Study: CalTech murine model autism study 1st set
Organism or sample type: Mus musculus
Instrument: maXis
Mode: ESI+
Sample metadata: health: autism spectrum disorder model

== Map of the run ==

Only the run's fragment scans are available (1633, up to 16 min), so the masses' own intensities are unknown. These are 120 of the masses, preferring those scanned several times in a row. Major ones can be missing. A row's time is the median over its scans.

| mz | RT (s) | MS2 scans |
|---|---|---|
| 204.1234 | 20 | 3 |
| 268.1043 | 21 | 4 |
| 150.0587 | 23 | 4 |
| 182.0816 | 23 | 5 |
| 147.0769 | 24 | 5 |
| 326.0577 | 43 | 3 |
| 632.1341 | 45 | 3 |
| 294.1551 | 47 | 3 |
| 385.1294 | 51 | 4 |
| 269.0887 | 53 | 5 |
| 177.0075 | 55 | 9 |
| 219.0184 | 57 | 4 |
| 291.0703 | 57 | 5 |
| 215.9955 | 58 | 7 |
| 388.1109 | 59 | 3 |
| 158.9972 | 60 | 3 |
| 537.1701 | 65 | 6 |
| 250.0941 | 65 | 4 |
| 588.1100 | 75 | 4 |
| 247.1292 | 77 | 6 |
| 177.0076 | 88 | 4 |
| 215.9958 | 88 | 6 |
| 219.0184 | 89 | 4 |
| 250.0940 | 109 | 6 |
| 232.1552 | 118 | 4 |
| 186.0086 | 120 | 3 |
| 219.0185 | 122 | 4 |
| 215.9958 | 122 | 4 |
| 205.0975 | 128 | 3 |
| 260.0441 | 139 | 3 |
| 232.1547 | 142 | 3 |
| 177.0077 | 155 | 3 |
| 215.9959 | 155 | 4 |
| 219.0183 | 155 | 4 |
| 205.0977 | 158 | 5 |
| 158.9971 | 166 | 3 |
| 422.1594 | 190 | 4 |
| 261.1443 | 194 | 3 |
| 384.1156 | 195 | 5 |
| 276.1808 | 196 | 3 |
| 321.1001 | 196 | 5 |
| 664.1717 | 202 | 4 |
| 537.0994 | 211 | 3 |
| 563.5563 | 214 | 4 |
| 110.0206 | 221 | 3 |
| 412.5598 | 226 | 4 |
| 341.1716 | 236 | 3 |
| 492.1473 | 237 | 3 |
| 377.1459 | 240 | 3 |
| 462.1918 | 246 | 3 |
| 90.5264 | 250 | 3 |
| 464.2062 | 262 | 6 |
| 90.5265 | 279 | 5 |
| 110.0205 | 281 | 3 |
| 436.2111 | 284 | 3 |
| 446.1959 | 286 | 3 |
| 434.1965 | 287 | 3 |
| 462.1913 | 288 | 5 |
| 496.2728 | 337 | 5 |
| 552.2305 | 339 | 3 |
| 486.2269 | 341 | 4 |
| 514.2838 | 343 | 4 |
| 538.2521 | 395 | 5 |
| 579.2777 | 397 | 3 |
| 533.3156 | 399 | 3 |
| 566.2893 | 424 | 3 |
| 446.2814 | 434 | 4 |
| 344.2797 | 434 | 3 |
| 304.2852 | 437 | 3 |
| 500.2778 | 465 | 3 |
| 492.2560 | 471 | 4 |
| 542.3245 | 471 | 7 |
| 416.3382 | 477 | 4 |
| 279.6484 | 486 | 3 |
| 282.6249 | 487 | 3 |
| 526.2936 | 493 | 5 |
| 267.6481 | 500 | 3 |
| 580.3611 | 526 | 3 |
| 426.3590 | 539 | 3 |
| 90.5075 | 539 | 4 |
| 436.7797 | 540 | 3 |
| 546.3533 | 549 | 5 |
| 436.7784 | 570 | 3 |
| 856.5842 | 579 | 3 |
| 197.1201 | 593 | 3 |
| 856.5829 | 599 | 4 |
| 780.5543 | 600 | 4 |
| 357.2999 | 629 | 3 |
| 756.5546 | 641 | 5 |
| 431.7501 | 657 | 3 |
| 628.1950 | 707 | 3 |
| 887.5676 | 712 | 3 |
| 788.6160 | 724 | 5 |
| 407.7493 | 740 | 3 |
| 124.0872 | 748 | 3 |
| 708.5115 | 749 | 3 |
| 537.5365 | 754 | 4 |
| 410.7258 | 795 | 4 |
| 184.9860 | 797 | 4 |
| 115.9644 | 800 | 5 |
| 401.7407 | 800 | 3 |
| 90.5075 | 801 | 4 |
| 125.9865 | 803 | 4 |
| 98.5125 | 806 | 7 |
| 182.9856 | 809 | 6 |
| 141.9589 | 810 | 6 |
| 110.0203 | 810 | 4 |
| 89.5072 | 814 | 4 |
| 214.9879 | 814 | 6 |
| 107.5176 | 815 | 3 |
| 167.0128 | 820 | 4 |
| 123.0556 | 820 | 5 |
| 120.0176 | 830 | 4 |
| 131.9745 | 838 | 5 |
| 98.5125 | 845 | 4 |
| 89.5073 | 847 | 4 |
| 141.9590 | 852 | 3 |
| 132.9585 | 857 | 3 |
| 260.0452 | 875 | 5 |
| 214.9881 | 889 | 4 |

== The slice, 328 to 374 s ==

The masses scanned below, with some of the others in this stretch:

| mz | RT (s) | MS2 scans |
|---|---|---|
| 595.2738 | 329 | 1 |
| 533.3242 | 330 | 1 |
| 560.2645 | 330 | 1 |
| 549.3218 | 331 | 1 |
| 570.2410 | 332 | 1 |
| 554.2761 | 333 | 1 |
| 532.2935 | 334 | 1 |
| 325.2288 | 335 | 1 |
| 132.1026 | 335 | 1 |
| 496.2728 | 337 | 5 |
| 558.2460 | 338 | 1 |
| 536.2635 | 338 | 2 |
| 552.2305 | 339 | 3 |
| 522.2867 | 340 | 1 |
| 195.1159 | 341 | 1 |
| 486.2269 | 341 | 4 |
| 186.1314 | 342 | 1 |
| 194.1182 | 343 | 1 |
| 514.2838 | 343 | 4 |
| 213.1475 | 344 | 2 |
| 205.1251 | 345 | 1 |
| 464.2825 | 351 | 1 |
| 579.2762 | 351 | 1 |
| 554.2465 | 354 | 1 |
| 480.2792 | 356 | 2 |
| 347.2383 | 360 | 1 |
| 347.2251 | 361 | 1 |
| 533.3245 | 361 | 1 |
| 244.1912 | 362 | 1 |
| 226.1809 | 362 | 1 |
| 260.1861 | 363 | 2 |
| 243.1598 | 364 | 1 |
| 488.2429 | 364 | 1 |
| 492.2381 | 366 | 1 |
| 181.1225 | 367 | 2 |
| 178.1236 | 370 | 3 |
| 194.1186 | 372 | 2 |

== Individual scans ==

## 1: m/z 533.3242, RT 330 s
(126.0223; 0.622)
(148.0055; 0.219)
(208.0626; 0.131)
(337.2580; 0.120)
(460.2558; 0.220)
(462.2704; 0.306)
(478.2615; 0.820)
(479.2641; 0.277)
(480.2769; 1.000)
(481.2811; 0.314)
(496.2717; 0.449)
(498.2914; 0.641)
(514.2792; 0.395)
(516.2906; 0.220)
Tentatively Taurocholic acid, CC(CCC(=O)NCCS(=O)(=O)O)C1CCC2C3C(O)CC4CC(O)CCC4(C)C3CC(O)C12C or a related isomer (C26H45NO7S, [M+NH4]+).

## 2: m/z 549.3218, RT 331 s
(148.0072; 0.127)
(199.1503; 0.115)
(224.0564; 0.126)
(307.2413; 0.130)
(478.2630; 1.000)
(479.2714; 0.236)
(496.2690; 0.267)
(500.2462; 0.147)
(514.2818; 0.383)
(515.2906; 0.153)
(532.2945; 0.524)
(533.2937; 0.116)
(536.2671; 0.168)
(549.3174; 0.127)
Tentative composition C26H49N2O8S+. Confidence 0.61.
Peaks:
  199.1503 C12H23S+
  224.0564 C7H14NO5S+
  478.2630 C26H40NO5S+
  479.2714 C26H41NO5S+•
  496.2690 C26H42NO6S+ (2 H2O + NH3 lost)
  514.2818 C26H44NO7S+ (H2O + NH3 lost)
  515.2906 C26H45NO7S+•
  532.2945 C26H46NO8S+ (NH3 lost)
  549.3174 C26H49N2O8S+ precursor
Ranked candidates for C26H45NO8S [M+NH4]+:
  CC(CC(O)C(=O)NCCS(=O)(=O)O)C1CCC2C3C(O)CC4CC(O)CCC4(C)C3CC(O)C12C 0.23
  other 0.77

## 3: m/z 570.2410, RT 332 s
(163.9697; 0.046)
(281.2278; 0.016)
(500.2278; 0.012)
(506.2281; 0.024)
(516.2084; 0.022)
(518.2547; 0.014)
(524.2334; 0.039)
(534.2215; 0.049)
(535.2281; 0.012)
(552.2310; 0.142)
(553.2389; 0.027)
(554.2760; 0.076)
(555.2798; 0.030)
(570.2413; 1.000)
Precursor loses H2O to 552.2310, 2 H2O to 534.2215, CH2O2 to 524.2334, 3 H2O to 516.2084.

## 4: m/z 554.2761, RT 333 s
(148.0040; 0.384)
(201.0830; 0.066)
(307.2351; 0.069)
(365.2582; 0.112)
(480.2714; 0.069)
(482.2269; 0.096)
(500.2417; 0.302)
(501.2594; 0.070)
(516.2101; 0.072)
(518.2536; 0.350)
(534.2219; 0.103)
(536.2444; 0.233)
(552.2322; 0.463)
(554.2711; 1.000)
C26H45NNaO8S+; most likely C26H45NO8S as [M+Na]+. No structure assigned. Confidence 0.98. Class: Steroids and steroid derivatives.
Peaks:
  148.0040 C2H7NNaO3S+
  480.2714 C24H43NNaO5S+ (C2H2O3 lost)
  482.2269 C23H39NaO7S+•
  554.2711 C26H45NNaO8S+ precursor
Ranked candidates for C26H45NO8S [M+Na]+:
  CC(CC(O)C(=O)NCCS(=O)(=O)O)C1CCC2C3C(O)C(O)C4CC(O)CCC4(C)C3CCC12C (in silico) 0.07
  CC(CCC(=O)NCCS(=O)(=O)O)C1CCC2C3C(O)CC4C(O)C(O)CCC4(C)C3CC(O)C12C 0.07
  CC(CC(O)C(=O)NCCS(=O)(=O)O)C1CC(O)C2C3C(O)CC4CC(O)CCC4(C)C3CCC12C 0.07
  CC(CC(O)C(=O)NCCS(=O)(=O)O)C1CCC2C3C(O)CC4CC(O)CCC4(C)C3CC(O)C12C 0.04
  other 0.75

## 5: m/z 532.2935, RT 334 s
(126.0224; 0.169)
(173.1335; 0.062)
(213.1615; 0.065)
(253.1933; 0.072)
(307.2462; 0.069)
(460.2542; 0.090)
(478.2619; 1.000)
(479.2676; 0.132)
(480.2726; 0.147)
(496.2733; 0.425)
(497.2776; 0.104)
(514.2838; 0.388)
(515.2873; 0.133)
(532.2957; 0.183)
Appears at about the same time as scan 4, and the two masses fit one molecule, C26H45NO8S, as [M+Na]+ there and [M+H]+ here. Tentatively CC(CC(O)C(=O)NCCS(=O)(=O)O)C1CCC2C3C(O)CC4CC(O)CCC4(C)C3CC(O)C12C or a related isomer (C26H45NO8S, [M+H]+). Confidence 0.51. Class: Steroids and steroid derivatives.
Peaks:
  126.0224 C2H8NO3S+
  213.1615 C16H21+
  253.1933 C19H25+
  478.2619 C26H40NO5S+ (3 H2O lost)
  496.2733 C26H42NO6S+ (2 H2O lost)
  514.2838 C26H44NO7S+ (H2O lost)
  532.2957 C26H46NO8S+ precursor
Ranked candidates for C26H45NO8S [M+H]+:
  CC(CC(O)C(=O)NCCS(=O)(=O)O)C1CCC2C3C(O)CC4CC(O)CCC4(C)C3CC(O)C12C 0.31
  CC(CC(O)C(=O)NCCS(=O)(=O)O)C1CC(O)C2C3C(O)CC4CC(O)CCC4(C)C3CCC12C 0.03
  other 0.66

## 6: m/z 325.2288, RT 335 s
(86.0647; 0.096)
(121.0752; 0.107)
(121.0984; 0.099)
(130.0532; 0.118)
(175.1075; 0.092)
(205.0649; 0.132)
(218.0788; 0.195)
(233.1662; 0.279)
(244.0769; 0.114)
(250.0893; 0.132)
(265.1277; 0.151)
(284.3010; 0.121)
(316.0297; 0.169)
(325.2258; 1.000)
Tentative composition C21H29N2O+. A better scan would help confirm this.

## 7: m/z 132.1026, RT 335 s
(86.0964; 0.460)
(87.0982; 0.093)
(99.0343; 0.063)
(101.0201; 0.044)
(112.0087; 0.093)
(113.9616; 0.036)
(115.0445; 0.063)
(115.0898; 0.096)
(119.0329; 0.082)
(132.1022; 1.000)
The ion is C6H14NO2+. A better scan would help confirm this.

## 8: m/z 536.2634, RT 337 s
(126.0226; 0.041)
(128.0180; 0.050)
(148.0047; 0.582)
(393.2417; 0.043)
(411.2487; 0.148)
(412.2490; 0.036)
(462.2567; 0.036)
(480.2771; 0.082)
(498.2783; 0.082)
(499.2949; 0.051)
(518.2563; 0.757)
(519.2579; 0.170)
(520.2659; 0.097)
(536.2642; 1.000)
Tentatively CC(CCC(=O)NCCS(=O)(=O)O)C1CCC2C3C(O)CC4CC(O)CCC4(C)C3CC(=O)C12C or a related isomer (C26H43NO7S, [M+Na]+). Confidence 0.59. Class: Steroids and steroid derivatives.
Peaks:
  126.0226 C2H8NO3S+
  128.0180 CH6NO6+
  148.0047 C4H6NO3S+
  411.2487 C24H36NaO4+
  518.2563 C26H41NNaO6S+ (H2O lost)
  536.2642 C26H43NNaO7S+ precursor

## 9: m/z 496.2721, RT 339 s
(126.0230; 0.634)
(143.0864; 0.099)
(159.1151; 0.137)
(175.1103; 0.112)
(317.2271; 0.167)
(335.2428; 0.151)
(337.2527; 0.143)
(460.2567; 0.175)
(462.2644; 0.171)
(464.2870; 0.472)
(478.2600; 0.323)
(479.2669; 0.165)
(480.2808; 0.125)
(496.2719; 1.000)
The ion is C26H42NO6S+.

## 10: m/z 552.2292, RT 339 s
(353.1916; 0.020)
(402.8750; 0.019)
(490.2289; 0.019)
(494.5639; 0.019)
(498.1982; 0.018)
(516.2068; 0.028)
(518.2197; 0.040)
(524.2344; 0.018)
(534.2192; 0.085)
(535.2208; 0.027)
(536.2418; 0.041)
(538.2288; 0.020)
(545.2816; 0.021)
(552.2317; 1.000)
Precursor loses H2O to 534.2192, CO to 524.2344, 2 H2O to 516.2068, 3 H2O to 498.1982.

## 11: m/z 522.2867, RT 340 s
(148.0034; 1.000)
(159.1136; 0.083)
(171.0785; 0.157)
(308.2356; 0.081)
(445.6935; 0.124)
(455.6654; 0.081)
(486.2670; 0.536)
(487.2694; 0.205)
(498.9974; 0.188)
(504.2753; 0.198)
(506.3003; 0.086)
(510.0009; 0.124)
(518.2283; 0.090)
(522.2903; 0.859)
Formula candidates: C22H45NNaO11+, score 0.40. Precursor loses H2O to 504.2753, 2 H2O to 486.2670.

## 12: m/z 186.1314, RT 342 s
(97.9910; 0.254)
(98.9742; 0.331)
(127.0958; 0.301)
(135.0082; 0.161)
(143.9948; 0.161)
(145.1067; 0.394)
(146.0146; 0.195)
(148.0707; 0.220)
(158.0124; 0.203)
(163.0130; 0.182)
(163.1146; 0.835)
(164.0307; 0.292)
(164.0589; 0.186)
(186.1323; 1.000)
Small ions: 145.1067 C5H13N4O+.

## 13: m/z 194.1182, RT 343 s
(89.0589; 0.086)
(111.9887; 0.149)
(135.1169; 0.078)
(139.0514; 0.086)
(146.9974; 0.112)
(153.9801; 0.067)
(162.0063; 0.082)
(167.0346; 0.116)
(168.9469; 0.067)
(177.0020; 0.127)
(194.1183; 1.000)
Tentative composition C11H16NO2+. A better scan would help confirm this.

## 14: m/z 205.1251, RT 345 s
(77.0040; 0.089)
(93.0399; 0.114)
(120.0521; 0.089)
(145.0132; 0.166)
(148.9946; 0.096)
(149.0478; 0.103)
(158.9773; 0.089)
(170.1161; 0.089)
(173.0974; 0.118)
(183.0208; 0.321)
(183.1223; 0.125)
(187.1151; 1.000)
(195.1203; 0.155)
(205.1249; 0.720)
Tentative composition C10H21O2S+.

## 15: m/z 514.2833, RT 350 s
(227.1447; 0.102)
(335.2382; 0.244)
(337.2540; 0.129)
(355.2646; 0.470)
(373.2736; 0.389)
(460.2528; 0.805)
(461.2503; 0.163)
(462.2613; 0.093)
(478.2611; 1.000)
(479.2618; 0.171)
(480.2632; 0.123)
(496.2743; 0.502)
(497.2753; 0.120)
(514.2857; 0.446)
Tentative composition C26H44NO7S+. Confidence 0.68.
Peaks:
  227.1447 C13H23OS+
  337.2540 C21H37OS+
  355.2646 C21H39O2S+
  460.2528 C26H38NO4S+ (3 H2O lost)
  478.2611 C26H40NO5S+ (2 H2O lost)
  496.2743 C26H42NO6S+ (H2O lost)
  514.2857 C26H44NO7S+ precursor

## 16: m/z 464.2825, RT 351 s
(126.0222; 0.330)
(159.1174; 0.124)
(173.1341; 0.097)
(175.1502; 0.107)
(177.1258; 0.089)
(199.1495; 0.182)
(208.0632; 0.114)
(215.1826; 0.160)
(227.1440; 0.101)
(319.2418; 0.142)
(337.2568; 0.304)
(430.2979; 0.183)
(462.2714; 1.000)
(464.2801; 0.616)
Tentative composition C26H42NO4S+. A better scan would help confirm this. Confidence 0.85.
Peaks:
  126.0222 C2H8NO3S+
  159.1174 C12H15+
  173.1341 C10H21S+
  175.1502 C10H23S+
  177.1258 C12H17O+
  199.1495 C12H23S+
  208.0632 C7H14NO4S+
  215.1826 C13H27S+
  227.1440 C13H23OS+
  337.2568 C21H37OS+
  464.2801 C26H42NO4S+ precursor

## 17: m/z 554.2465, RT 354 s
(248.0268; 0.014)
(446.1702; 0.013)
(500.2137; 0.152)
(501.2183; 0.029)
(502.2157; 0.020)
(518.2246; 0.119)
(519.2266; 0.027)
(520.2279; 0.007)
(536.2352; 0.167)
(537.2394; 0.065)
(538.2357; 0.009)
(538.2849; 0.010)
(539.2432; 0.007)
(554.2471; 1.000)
Precursor loses H2O to 536.2352, 2 H2O to 518.2246, 3 H2O to 500.2137.

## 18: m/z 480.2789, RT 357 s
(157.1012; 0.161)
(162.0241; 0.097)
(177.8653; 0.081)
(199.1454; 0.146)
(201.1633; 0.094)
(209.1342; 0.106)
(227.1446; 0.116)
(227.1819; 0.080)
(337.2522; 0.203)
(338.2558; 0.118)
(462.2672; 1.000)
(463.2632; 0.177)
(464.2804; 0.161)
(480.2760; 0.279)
Tentative composition C26H42NO5S+. Confidence 0.80. Class: Steroids and steroid derivatives.
Peaks:
  157.1012 C12H13+
  201.1633 C15H21+
  209.1342 C13H21S+
  227.1446 C13H23OS+
  227.1819 C14H27S+
  462.2672 C26H40NO4S+ (H2O lost)
  480.2760 C26H42NO5S+ precursor

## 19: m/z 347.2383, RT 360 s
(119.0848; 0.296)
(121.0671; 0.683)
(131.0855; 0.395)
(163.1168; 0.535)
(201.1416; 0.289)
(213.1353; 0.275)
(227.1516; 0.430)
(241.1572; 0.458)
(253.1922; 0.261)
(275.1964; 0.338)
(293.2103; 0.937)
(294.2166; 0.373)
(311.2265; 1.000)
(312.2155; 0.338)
Small ions: 131.0855 C10H11+, 119.0848 C9H11+.

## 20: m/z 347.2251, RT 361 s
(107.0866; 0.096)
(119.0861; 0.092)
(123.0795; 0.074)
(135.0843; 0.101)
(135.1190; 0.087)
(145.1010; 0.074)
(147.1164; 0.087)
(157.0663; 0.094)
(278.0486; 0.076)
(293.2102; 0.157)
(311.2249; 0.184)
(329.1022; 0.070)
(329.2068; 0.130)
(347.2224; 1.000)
Small ions: 147.1164 C11H15+, 145.1010 C11H13+, 119.0861 C9H11+.

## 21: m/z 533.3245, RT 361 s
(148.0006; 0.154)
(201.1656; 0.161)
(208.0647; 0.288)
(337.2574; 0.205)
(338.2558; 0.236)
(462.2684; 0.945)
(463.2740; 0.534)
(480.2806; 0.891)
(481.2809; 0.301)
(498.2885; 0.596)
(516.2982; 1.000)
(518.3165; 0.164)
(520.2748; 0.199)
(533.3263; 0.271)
[M+NH4]+ of C26H45NO7S; probably Taurocholic acid, CC(CCC(=O)NCCS(=O)(=O)O)C1CCC2C3C(O)CC4CC(O)CCC4(C)C3CC(O)C12C or a near isomer. Confidence 0.82. Class: Steroids and steroid derivatives.
Peaks:
  201.1656 C12H25S+
  208.0647 C10H12N2OS+•
  337.2574 C17H37O6+
  338.2558 C19H34N2O3+•
  462.2684 C26H40NO4S+
  481.2809 C26H43NO5S+•
  498.2885 C26H44NO6S+ (H2O + NH3 lost)
  516.2982 C26H46NO7S+ (NH3 lost)
  533.3263 C26H49N2O7S+ precursor
Ranked candidates for C26H45NO7S [M+NH4]+:
  Taurocholic acid, CC(CCC(=O)NCCS(=O)(=O)O)C1CCC2C3C(O)CC4CC(O)CCC4(C)C3CC(O)C12C 0.20
  CC(CCC(=O)NCCS(=O)(=O)O)C1C(O)CC2C3C(O)CC4CC(O)CCC4(C)C3CCC21C 0.05
  CC(CCC(=O)O)C1CCC2C3C(O)CC4CC(O)CC(S(=O)(=O)CCN)C4(C)C3CC(O)C12C 0.04
  CC(CCC(=O)NCCS(=O)(=O)O)C1CCC2C3CC(O)C4CC(O)CCC4(C)C3CC(O)C12C 0.03
  other 0.68

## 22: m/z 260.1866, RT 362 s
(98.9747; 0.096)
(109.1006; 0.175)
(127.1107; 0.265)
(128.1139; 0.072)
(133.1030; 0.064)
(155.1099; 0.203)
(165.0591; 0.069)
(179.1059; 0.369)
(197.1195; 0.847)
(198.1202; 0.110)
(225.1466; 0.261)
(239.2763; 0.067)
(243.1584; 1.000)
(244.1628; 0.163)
C13H26NO4+; most likely C13H22O4 as [M+NH4]+. No structure assigned. Confidence 0.94.
Peaks:
  109.1006 C8H13+
  127.1107 C8H15O+
  179.1059 C11H15O2+
  225.1466 C13H21O3+ (H2O + NH3 lost)
  243.1584 C13H23O4+ (NH3 lost)

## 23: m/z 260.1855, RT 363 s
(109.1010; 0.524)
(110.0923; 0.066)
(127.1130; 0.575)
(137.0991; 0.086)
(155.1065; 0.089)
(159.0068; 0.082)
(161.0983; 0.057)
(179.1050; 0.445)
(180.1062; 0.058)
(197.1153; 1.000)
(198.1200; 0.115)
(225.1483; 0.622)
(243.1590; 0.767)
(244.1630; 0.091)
C13H26NO4+; most likely C13H22O4 as [M+NH4]+. No structure assigned. Confidence 0.95.
Peaks:
  109.1010 C8H13+
  155.1065 C9H15O2+
  179.1050 C11H15O2+
  197.1153 C11H17O3+
  225.1483 C13H21O3+ (H2O + NH3 lost)
  243.1590 C13H23O4+ (NH3 lost)

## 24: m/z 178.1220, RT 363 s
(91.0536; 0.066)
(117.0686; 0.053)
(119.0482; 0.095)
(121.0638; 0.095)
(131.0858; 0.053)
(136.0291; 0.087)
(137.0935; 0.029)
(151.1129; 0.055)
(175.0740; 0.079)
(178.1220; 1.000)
The ion is C11H16NO+. Confidence 0.95.
Peaks:
  91.0536 C7H7+ (C4H9NO lost)
  117.0686 C9H9+ (C2H7NO lost)
  119.0482 C8H7O+ (C3H9N lost)
  121.0638 C8H9O+ (C3H7N lost)
  131.0858 C10H11+ (CH5NO lost)
  178.1220 C11H16NO+ precursor

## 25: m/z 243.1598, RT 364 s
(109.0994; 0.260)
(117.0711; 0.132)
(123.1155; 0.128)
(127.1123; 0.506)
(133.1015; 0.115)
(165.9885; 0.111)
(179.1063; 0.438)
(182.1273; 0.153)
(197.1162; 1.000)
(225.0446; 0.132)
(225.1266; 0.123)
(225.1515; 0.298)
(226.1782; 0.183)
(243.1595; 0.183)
Appears at about the same time as scan 22, and together they fit one molecule, C13H22O4, as [M+NH4]+ there and [M+H]+ here. So this ion is probably C13H23O4+.
Peaks:
  123.1155 C9H15+
  127.1123 C8H15O+
  133.1015 C10H13+
  179.1063 C11H15O2+
  197.1162 C11H17O3+ (C2H6O lost)
  243.1595 C13H23O4+ precursor

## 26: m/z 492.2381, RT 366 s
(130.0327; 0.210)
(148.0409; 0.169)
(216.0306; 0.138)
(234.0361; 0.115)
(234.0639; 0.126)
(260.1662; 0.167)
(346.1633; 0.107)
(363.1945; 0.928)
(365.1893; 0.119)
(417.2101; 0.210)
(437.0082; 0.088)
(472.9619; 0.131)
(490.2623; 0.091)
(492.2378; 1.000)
C21H38N3O8S+; most likely C21H37N3O8S as [M+H]+. No structure assigned. Confidence 0.86. Class: Carboxylic acids and derivatives. A better scan would help confirm this.
Peaks:
  130.0327 C5H8NOS+
  216.0306 C8H10NO4S+
  234.0639 C14H8N3O+
  260.1662 C13H26NO2S+
  363.1945 C16H31N2O5S+
  492.2378 C21H38N3O8S+ precursor

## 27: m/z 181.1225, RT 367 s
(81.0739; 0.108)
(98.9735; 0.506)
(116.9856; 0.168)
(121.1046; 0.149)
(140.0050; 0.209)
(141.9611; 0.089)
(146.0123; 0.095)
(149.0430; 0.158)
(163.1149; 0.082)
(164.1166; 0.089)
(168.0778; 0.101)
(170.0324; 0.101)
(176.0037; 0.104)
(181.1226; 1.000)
C11H17O2+; most likely C11H16O2 as [M+H]+. No structure assigned. Some main peaks are unassigned, so the spectrum may be mixed.

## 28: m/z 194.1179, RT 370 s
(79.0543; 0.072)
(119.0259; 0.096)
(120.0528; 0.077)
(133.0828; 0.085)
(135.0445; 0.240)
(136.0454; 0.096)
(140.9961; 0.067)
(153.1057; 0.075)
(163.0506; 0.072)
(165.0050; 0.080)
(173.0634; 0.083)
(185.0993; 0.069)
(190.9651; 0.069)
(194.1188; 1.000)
Precursor loses C3H9N to 135.0445. Small ions: 79.0543 C6H7+.

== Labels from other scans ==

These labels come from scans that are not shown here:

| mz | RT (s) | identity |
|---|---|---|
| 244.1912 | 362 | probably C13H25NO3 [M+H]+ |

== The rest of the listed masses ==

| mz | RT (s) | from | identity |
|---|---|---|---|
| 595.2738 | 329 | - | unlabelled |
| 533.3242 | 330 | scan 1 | tentatively Taurocholic acid or an isomer, C26H45NO7S [M+NH4]+ |
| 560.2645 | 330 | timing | probably [M+2Na-H]+ of the molecule that gives 533.3242 (tentatively Taurocholic acid or an isomer) |
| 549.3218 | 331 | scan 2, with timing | probably [M+NH4]+ of the molecule that gives 532.2935 (C26H45NO8S) |
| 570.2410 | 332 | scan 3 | unlabelled |
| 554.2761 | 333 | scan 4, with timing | probably [M+Na]+ of the molecule that gives 532.2935 (C26H45NO8S) |
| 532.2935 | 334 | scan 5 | tentatively CC(CC(O)C(=O)NCCS(=O)(=O)O)C1CCC2C3C(O)CC4CC(O)CCC4(C)C3CC(O)C12C or an isomer, C26H45NO8S [M+H]+ |
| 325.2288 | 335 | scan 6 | tentatively C21H29N2O+ |
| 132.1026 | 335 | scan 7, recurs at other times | probably C6H14NO2+ (perhaps background, or a peak's tail) |
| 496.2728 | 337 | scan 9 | probably C26H42NO6S+ |
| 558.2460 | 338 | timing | probably [M+2Na-H]+ of the molecule that gives 536.2635 (C26H43NO7S) |
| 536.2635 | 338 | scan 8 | tentatively CC(CCC(=O)NCCS(=O)(=O)O)C1CCC2C3C(O)CC4CC(O)CCC4(C)C3CC(=O)C12C or an isomer, C26H43NO7S [M+Na]+ |
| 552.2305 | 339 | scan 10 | unlabelled |
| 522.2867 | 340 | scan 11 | unlabelled |
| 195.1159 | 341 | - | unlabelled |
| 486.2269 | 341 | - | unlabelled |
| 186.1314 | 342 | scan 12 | unlabelled |
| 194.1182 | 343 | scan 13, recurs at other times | tentatively C11H16NO2+ (perhaps background, or a peak's tail) |
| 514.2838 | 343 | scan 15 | tentatively C26H44NO7S+ |
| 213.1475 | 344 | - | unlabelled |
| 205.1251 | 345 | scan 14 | tentatively C10H21O2S+ |
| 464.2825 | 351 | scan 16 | tentatively C26H42NO4S+ |
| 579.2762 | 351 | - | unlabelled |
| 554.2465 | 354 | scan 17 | unlabelled |
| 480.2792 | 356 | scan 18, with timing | probably [M+H-2H2O]+ of the molecule that gives 533.3245 (likely Taurocholic acid or an isomer) |
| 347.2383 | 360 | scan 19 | unlabelled |
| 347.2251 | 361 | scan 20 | unlabelled |
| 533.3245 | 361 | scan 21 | likely Taurocholic acid or an isomer, C26H45NO7S [M+NH4]+ |
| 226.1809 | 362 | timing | probably [M+H-H2O]+ of the molecule that gives 244.1912 (C13H25NO3) |
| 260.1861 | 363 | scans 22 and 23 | probably C13H22O4 [M+NH4]+ |
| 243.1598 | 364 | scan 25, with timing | probably [M+H]+ of the molecule that gives 260.1861 (C13H22O4) |
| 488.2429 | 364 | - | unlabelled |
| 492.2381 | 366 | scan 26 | probably C21H37N3O8S [M+H]+ |
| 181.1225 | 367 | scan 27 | probably C11H16O2 [M+H]+ (the spectrum may be mixed) |
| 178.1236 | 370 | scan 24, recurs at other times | C11H16NO+ (perhaps background, or a peak's tail) |
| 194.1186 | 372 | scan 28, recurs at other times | unlabelled (perhaps background, or a peak's tail) |

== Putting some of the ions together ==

- At 330 s, 2 masses probably come from one molecule, tentatively Taurocholic acid or an isomer (C26H45NO7S): 533.3242 [M+NH4]+ and 560.2645 [M+2Na-H]+.
- At 334 s, 3 masses probably come from one molecule, tentatively CC(CC(O)C(=O)NCCS(=O)(=O)O)C1CCC2C3C(O)CC4CC(O)CCC4(C)C3CC(O)C12C or an isomer (C26H45NO8S): 532.2935 [M+H]+, 554.2761 [M+Na]+ and 549.3218 [M+NH4]+.
- At 338 s, 2 masses probably come from one molecule, tentatively CC(CCC(=O)NCCS(=O)(=O)O)C1CCC2C3C(O)CC4CC(O)CCC4(C)C3CC(=O)C12C or an isomer (C26H43NO7S): 536.2635 [M+Na]+ and 558.2460 [M+2Na-H]+.
- At 361 s, 2 masses probably come from one molecule, likely Taurocholic acid or an isomer (C26H45NO7S): 533.3245 [M+NH4]+ and 480.2792 [M+H-2H2O]+.
- At 362 s, 2 masses probably come from one molecule, C13H25NO3: 244.1912 [M+H]+ and 226.1809 [M+H-H2O]+.
- At 363 s, 2 masses probably come from one molecule, C13H22O4: 260.1861 [M+NH4]+ and 243.1598 [M+H]+.